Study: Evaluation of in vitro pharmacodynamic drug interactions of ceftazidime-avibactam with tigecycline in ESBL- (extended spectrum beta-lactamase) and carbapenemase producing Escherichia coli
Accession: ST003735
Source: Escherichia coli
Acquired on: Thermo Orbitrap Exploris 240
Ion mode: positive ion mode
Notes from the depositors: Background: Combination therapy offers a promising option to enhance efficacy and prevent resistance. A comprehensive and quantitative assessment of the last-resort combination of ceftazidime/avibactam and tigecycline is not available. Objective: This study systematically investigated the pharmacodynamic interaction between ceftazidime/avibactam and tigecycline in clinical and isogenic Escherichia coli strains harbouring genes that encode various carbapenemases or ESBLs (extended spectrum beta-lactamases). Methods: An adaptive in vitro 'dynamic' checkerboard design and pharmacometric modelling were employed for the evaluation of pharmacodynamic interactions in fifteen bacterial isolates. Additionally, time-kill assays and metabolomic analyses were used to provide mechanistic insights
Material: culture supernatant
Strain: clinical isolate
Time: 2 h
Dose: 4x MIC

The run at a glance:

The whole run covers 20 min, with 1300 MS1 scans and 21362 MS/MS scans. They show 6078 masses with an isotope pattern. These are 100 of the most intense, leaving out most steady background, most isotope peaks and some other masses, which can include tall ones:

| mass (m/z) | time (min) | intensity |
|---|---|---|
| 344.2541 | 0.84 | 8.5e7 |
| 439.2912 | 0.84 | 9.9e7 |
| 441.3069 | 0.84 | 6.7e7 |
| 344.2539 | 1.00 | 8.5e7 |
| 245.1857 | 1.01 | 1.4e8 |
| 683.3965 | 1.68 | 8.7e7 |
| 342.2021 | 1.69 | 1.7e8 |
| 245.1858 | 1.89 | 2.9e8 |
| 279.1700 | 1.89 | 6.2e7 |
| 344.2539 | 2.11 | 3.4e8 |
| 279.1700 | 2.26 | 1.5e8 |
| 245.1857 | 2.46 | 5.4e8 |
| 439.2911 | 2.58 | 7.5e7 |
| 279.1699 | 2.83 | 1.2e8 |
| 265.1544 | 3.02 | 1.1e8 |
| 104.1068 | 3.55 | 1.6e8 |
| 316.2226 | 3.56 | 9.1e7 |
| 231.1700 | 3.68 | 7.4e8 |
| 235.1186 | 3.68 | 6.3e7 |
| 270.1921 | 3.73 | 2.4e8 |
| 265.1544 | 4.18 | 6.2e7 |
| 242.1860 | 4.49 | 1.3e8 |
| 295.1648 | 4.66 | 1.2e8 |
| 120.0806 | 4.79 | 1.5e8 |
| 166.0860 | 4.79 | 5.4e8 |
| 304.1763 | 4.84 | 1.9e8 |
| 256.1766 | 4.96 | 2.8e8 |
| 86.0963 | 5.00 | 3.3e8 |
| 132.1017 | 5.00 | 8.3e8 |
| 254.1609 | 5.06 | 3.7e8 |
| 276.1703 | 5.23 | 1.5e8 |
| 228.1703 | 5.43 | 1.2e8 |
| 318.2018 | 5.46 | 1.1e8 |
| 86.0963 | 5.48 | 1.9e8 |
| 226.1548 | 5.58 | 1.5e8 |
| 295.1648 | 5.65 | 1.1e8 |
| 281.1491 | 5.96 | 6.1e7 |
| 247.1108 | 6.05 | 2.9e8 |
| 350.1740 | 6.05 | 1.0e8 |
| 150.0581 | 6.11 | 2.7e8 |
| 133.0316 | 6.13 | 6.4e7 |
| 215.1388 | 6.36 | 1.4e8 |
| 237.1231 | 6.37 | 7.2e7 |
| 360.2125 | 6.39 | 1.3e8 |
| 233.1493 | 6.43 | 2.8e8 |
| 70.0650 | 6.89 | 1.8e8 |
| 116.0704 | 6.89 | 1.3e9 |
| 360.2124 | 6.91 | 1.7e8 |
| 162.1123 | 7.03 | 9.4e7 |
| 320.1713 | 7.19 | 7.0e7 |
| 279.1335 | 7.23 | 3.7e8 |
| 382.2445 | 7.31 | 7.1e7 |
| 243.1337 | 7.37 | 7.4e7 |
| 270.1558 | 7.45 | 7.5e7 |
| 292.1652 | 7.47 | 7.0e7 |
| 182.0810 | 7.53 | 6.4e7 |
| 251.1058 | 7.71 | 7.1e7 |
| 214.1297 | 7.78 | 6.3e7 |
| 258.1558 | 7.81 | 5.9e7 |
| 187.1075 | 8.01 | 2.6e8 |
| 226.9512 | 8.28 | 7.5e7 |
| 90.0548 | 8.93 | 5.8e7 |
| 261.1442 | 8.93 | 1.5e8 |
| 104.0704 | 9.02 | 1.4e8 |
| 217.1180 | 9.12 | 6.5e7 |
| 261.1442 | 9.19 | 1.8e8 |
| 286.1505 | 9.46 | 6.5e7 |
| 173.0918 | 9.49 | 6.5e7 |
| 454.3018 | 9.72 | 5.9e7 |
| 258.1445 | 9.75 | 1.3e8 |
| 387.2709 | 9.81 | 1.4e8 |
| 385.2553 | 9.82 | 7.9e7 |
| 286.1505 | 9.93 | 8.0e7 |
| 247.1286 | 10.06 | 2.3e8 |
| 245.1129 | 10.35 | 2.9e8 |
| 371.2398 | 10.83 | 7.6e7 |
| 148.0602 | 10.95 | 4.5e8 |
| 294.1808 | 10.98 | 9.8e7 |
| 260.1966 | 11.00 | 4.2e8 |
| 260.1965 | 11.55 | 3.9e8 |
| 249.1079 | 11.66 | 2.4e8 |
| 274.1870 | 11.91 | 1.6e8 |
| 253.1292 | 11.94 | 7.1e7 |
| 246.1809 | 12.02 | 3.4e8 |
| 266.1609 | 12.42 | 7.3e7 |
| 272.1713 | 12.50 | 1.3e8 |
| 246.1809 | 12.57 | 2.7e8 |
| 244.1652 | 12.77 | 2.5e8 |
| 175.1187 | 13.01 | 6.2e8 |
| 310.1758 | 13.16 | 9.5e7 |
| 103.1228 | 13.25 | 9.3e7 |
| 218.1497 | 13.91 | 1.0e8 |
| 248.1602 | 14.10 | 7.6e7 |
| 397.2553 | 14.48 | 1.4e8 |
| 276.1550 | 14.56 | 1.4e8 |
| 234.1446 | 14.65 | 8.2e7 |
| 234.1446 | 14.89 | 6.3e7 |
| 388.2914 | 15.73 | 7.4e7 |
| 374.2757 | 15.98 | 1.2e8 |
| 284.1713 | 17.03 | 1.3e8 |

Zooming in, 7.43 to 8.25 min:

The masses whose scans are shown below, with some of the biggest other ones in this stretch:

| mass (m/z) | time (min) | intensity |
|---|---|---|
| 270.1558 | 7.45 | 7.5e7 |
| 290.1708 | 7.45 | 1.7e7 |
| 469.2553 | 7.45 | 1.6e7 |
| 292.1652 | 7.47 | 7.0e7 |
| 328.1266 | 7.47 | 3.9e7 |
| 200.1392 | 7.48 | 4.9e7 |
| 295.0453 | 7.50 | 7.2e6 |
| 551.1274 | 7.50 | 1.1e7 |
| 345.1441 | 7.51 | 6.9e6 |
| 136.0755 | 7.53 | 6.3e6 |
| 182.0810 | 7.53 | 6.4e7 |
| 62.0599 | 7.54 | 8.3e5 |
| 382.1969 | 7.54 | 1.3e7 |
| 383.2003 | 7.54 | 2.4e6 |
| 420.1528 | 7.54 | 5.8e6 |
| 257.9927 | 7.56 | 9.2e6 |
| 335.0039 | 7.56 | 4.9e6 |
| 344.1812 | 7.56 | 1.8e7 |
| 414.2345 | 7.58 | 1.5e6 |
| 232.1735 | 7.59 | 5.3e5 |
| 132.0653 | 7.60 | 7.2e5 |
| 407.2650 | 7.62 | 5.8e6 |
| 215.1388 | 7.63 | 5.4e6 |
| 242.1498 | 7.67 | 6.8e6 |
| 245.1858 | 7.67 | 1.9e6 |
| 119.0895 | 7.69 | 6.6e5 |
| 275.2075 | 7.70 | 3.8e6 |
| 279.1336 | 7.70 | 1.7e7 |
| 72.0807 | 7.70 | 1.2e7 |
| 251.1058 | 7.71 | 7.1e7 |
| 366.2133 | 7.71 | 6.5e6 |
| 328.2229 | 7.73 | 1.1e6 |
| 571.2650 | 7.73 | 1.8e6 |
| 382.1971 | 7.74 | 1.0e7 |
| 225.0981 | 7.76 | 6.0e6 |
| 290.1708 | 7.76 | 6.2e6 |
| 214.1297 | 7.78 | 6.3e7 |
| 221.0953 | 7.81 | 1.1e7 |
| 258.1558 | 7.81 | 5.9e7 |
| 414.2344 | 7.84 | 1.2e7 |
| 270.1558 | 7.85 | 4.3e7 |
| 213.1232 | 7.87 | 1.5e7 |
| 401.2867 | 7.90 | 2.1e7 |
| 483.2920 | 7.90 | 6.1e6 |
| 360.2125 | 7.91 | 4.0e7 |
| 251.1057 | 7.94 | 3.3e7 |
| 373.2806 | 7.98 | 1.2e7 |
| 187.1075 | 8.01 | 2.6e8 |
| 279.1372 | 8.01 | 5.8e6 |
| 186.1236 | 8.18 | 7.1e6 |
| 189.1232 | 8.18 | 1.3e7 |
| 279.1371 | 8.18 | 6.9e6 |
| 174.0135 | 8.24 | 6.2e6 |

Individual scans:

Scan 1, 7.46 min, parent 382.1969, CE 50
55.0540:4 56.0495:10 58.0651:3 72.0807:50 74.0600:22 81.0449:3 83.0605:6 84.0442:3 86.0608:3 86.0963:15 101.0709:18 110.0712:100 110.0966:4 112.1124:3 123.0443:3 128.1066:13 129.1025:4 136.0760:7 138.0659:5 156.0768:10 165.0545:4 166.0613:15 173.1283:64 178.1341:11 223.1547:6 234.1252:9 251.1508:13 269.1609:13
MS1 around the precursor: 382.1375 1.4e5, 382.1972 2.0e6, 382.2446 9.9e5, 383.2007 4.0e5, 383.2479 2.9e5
Fragments: 173.1283 C8H17N2O2+, 110.0712 C5H8N3+, 101.0709 C4H9N2O+, 86.0963 C5H12N+, 74.0600 C3H8NO+, 72.0807 C4H10N+. [M+H]+ of C18H27N3O6; a weak lead is Thr-Val-Tyr, CC(C)C(NC(=O)C(N)C(C)O)C(=O)NC(Cc1ccc(O)cc1)C(=O)O or something close to it.
Possible structures for C18H27N3O6 [M+H]+ (probability): Thr-Val-Tyr, CC(C)C(NC(=O)C(N)C(C)O)C(=O)NC(Cc1ccc(O)cc1)C(=O)O 36%; none of these 64%

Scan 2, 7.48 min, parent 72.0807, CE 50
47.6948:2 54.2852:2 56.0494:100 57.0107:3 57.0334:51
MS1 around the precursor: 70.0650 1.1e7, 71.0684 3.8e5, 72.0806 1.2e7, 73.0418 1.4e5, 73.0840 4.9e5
The ion is C4H10N+. Possibly formed in the source.

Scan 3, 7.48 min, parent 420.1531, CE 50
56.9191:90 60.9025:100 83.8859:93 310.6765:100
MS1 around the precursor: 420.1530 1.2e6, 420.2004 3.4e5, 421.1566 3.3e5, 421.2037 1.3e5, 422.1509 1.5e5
Elutes with scan 1, and the two masses fit one molecule, C18H27N3O6, as [M+H]+ there and [M+K]+ here. That would make the ion C18H27KN3O6+.

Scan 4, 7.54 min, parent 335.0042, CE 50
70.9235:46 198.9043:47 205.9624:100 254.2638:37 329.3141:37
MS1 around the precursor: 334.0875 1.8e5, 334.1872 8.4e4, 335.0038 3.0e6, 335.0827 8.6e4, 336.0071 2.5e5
Reads as inorganic or metal-containing ion.

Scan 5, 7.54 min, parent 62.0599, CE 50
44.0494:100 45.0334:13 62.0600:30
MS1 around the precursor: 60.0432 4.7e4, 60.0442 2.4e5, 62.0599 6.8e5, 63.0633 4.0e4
Precursor loses NH3 to 45.0334, H2O to 44.0494. Fragments: 45.0334 C2H5O+, 44.0494 C2H6N+. C2H7NO, seen as [M+H]+; assigned to Ethanolamine, NCCO. Likely class: Organonitrogen compounds.
Possible structures for C2H7NO [M+H]+ (probability): Ethanolamine, NCCO 94%; none of these 6%

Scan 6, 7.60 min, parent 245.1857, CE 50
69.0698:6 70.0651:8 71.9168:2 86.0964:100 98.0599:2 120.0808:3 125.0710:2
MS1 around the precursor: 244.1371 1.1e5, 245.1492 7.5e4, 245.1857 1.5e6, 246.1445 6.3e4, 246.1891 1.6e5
Fragment formulas: 86.0964 C5H12N+, 70.0651 C4H8N+, 69.0698 C5H9+. [M+H]+ of C12H24N2O3; a weak lead is H-Leu-Ile-OH, CCC(C)C(NC(=O)C(N)CC(C)C)C(=O)O or something close to it. Likely class: Carboxylic acids and derivatives.

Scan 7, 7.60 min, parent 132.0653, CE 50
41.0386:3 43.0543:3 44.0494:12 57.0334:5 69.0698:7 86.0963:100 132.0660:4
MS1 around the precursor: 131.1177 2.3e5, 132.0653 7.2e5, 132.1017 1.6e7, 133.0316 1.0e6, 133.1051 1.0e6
Fragment formulas: 57.0334 C3H5O+, 44.0494 C2H6N+. The ion is C5H10NO3+. Much of the strong signal is not assigned to this ion. The spectrum may be mixed.

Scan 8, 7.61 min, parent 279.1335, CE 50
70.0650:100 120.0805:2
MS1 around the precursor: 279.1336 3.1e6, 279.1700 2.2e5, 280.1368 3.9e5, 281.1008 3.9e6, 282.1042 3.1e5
Best ion formula, uncertain: C14H19N2O4+. Likely class: Carboxylic acids and derivatives.
Possible structures for C14H18N2O4 [M+H]+ (probability): prolyltyrosine, O=C(O)C(Cc1ccc(O)cc1)NC(=O)C1CCCN1 44%; none of these 56%

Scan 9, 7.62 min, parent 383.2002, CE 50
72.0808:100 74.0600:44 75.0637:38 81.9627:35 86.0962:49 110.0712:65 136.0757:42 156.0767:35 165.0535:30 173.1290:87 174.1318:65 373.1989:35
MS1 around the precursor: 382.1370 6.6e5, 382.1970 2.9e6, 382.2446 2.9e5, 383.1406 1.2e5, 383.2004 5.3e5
Likely formula C18H27N3O6 ([M+H]+, ion C18H28N3O6+). What was isolated is the M+1 isotope of that ion.

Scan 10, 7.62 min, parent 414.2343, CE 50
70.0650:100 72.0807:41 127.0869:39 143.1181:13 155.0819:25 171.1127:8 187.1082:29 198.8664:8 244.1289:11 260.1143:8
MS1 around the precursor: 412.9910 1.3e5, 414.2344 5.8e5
Fragment formulas: 187.1082 C8H15N2O3+, 155.0819 C7H11N2O2+, 143.1181 C7H15N2O+, 127.0869 C6H11N2O+, 72.0807 C4H10N+, 70.0650 C4H8N+. [M+H]+ of C18H31N5O6; a weak lead is CC(N)C(=O)NC(C(=O)NCC(=O)N1CCCC1C(=O)NC(C)C(=O)O)C(C)C or something close to it. Likely class: Polypeptides.
Possible structures for C18H31N5O6 [M+H]+ (probability): CC(N)C(=O)NC(C(=O)NCC(=O)N1CCCC1C(=O)NC(C)C(=O)O)C(C)C 39%; CC(NC(=O)C1CCCN1C(=O)CNC(=O)C(C)NC(=O)C(N)C(C)C)C(=O)O (in silico) 3%; none of these 58%

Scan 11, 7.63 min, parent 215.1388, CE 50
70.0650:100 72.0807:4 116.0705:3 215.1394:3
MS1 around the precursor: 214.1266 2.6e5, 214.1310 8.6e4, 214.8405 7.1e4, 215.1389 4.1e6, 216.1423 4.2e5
[M+H]+ of C10H18N2O3; probably H-Pro-Val-OH, CC(C)C(NC(=O)C1CCCN1)C(=O)O or a near isomer. Likely class: Carboxylic acids and derivatives.

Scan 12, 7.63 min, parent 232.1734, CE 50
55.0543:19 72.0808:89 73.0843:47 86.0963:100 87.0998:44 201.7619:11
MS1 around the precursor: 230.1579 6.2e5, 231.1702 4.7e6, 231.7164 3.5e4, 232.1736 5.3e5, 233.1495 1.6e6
[M+H]+ of C11H22N2O3; a weak lead is ValylIsoleucine, CCC(C)C(NC(=O)C(N)C(C)C)C(=O)O or something close to it. Likely class: Carboxylic acids and derivatives. What was isolated is the M+1 isotope of that ion.

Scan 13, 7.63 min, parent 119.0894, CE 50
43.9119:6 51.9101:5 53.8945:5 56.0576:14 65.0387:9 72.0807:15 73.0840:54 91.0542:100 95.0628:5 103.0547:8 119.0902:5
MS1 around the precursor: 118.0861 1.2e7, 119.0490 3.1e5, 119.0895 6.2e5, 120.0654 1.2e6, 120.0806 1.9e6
Precursor loses CH2O2 to 73.0840. No formula scored well. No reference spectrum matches.

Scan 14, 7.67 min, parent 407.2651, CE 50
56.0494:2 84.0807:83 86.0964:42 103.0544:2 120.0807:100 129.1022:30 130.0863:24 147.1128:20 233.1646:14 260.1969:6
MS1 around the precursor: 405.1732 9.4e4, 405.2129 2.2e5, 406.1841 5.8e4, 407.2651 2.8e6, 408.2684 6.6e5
Peaks explained: 129.1022 C6H13N2O+, 120.0807 C8H10N+, 86.0964 C5H12N+, 84.0807 C5H10N+. [M+H]+ of C21H34N4O4; a weak lead is phenylalanylleucyllysine, CC(C)CC(NC(=O)C(N)Cc1ccccc1)C(=O)NC(CCCCN)C(=O)O or something close to it. Likely class: Polypeptides.

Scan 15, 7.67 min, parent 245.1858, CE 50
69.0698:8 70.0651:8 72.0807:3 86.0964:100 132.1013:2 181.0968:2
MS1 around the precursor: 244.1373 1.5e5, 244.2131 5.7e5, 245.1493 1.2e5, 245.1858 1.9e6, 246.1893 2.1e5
Assigned ions: 86.0964 C5H12N+, 70.0651 C4H8N+. [M+H]+ of C12H24N2O3; a weak lead is H-Leu-Ile-OH, CCC(C)C(NC(=O)C(N)CC(C)C)C(=O)O or something close to it. Likely class: Carboxylic acids and derivatives.

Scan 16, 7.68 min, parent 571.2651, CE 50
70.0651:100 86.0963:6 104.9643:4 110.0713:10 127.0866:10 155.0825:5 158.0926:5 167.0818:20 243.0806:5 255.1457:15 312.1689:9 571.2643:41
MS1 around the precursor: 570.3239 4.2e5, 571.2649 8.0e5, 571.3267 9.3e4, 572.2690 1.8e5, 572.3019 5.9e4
Fragments with one fitting formula: 167.0818 C8H11N2O2+, 127.0866 C6H11N2O+, 110.0713 C5H8N3+, 86.0963 C5H12N+, 70.0651 C4H8N+. Often a marker: 70.0651 (proline immonium); isomers are possible. No formula scored well. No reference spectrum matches.

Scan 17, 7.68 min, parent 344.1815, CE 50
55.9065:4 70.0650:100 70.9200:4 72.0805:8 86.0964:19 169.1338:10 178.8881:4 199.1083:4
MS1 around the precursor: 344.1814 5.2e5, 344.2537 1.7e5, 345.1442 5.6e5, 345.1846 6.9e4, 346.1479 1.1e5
Fragment formulas: 169.1338 C9H17N2O+, 86.0964 C5H12N+, 70.0650 C4H8N+. [M+H]+ of C15H25N3O6; probably Pro-Val-Glu, CC(C)C(NC(=O)C1CCCN1)C(=O)NC(CCC(=O)O)C(=O)O or a near isomer.

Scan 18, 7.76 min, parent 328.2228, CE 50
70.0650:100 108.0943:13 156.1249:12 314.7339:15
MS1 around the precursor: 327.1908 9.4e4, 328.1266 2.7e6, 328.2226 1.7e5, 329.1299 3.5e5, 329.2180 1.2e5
Best ion formula, uncertain: C16H30N3O4+. The spectrum may be mixed.

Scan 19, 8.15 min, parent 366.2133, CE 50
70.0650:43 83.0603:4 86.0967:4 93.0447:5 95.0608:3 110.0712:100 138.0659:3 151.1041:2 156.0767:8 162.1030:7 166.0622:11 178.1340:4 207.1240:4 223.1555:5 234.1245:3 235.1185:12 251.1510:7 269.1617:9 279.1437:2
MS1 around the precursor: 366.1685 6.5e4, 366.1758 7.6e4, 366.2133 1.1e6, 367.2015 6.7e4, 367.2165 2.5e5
Likely formula C17H27N5O4 ([M+H]+, ion C17H28N5O4+). Likely class: Carboxylic acids and derivatives.
Possible structures for C17H27N5O4 [M+H]+ (probability): CC(C)CC(NC(=O)C(Cc1cnc[nH]1)NC(=O)C1CCCN1)C(=O)O 29%; CCC(C)C(NC(=O)C(Cc1cnc[nH]1)NC(=O)C1CCCN1)C(=O)O 14%; none of these 57%

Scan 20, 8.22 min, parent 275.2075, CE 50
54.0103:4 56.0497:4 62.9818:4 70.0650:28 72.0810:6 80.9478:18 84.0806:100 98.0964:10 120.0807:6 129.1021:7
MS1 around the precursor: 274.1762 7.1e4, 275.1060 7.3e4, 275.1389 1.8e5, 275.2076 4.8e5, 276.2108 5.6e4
Assigned product ions: 84.0806 C5H10N+, 70.0650 C4H8N+. Likely formula C12H26N4O3 ([M+H]+, ion C12H27N4O3+). Likely class: Carboxylic acids and derivatives.

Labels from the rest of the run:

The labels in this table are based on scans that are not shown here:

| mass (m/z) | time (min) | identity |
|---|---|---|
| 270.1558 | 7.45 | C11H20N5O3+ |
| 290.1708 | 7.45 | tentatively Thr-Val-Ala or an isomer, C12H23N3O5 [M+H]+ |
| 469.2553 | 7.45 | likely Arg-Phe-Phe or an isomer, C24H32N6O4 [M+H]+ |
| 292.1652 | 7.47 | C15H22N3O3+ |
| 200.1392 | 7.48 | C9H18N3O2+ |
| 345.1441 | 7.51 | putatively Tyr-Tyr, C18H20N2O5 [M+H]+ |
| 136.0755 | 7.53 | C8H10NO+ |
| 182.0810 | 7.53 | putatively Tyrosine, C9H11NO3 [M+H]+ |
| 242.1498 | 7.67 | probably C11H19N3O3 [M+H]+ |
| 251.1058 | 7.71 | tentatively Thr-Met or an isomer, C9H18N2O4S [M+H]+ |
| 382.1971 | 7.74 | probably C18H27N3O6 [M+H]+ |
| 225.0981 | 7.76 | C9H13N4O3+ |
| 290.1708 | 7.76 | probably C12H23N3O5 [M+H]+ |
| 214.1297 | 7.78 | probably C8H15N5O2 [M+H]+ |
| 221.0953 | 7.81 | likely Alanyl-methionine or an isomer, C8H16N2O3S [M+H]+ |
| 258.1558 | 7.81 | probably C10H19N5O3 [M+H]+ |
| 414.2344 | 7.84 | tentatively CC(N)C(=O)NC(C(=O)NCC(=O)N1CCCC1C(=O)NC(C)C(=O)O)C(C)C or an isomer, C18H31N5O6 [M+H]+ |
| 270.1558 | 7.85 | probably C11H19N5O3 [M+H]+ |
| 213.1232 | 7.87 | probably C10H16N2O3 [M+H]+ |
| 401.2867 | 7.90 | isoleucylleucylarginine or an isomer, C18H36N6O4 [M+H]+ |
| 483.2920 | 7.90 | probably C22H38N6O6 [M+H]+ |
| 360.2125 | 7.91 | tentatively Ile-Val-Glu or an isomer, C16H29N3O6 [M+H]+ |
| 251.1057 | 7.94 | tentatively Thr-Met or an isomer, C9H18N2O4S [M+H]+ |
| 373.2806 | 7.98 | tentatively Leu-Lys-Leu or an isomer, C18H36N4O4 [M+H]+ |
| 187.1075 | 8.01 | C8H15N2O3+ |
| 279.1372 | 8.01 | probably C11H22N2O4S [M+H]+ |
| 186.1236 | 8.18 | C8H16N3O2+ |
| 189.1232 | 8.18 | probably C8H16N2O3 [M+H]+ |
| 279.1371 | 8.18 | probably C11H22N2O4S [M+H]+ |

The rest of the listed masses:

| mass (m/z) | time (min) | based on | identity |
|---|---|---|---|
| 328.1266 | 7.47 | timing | probably [M+K]+ of the molecule that gives 290.1708 (tentatively Thr-Val-Ala or an isomer) |
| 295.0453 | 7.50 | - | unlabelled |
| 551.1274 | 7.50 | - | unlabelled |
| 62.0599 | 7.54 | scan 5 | Ethanolamine, C2H7NO [M+H]+ |
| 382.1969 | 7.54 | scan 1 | tentatively Thr-Val-Tyr or an isomer, C18H27N3O6 [M+H]+ |
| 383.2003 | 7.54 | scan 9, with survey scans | probably an isotope peak of 382.1969 |
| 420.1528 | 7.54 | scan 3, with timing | probably [M+K]+ of the molecule that gives 382.1969 (tentatively Thr-Val-Tyr or an isomer) |
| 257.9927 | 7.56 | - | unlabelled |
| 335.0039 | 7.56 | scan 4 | probably an inorganic or metal-containing ion |
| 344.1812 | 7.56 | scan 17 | likely Pro-Val-Glu or an isomer, C15H25N3O6 [M+H]+ |
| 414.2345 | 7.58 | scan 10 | tentatively CC(N)C(=O)NC(C(=O)NCC(=O)N1CCCC1C(=O)NC(C)C(=O)O)C(C)C or an isomer, C18H31N5O6 [M+H]+ |
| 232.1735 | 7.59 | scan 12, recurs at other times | perhaps an isotope peak of C11H23N2O3+ (perhaps background, or a peak's tail) |
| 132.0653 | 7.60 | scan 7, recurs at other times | probably C5H10NO3+ (the spectrum may be mixed) (perhaps background, or a peak's tail) |
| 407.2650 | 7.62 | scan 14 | tentatively phenylalanylleucyllysine or an isomer, C21H34N4O4 [M+H]+ |
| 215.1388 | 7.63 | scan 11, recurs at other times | likely H-Pro-Val-OH or an isomer, C10H18N2O3 [M+H]+ (perhaps background, or a peak's tail) |
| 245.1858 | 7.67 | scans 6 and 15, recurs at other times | tentatively H-Leu-Ile-OH or an isomer, C12H24N2O3 [M+H]+ (perhaps background, or a peak's tail) |
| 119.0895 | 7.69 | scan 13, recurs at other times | unlabelled (perhaps background, or a peak's tail) |
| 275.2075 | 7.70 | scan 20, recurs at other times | probably C12H26N4O3 [M+H]+ (perhaps background, or a peak's tail) |
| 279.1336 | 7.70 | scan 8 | tentatively C14H19N2O4+ |
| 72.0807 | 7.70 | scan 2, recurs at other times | C4H10N+ (perhaps background, or a peak's tail) |
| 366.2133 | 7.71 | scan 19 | probably C17H27N5O4 [M+H]+ |
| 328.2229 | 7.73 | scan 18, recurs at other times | tentatively C16H30N3O4+ (the spectrum may be mixed) (perhaps background, or a peak's tail) |
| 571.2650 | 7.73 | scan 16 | unlabelled |
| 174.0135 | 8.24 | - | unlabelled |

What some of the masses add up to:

- At 7.45 min, 2 masses probably come from one molecule, tentatively Thr-Val-Ala or an isomer (C12H23N3O5): 290.1708 [M+H]+ and 328.1266 [M+K]+.
- At 7.54 min, 2 masses probably come from one molecule, tentatively Thr-Val-Tyr or an isomer (C18H27N3O6): 382.1969 [M+H]+ and 420.1528 [M+K]+.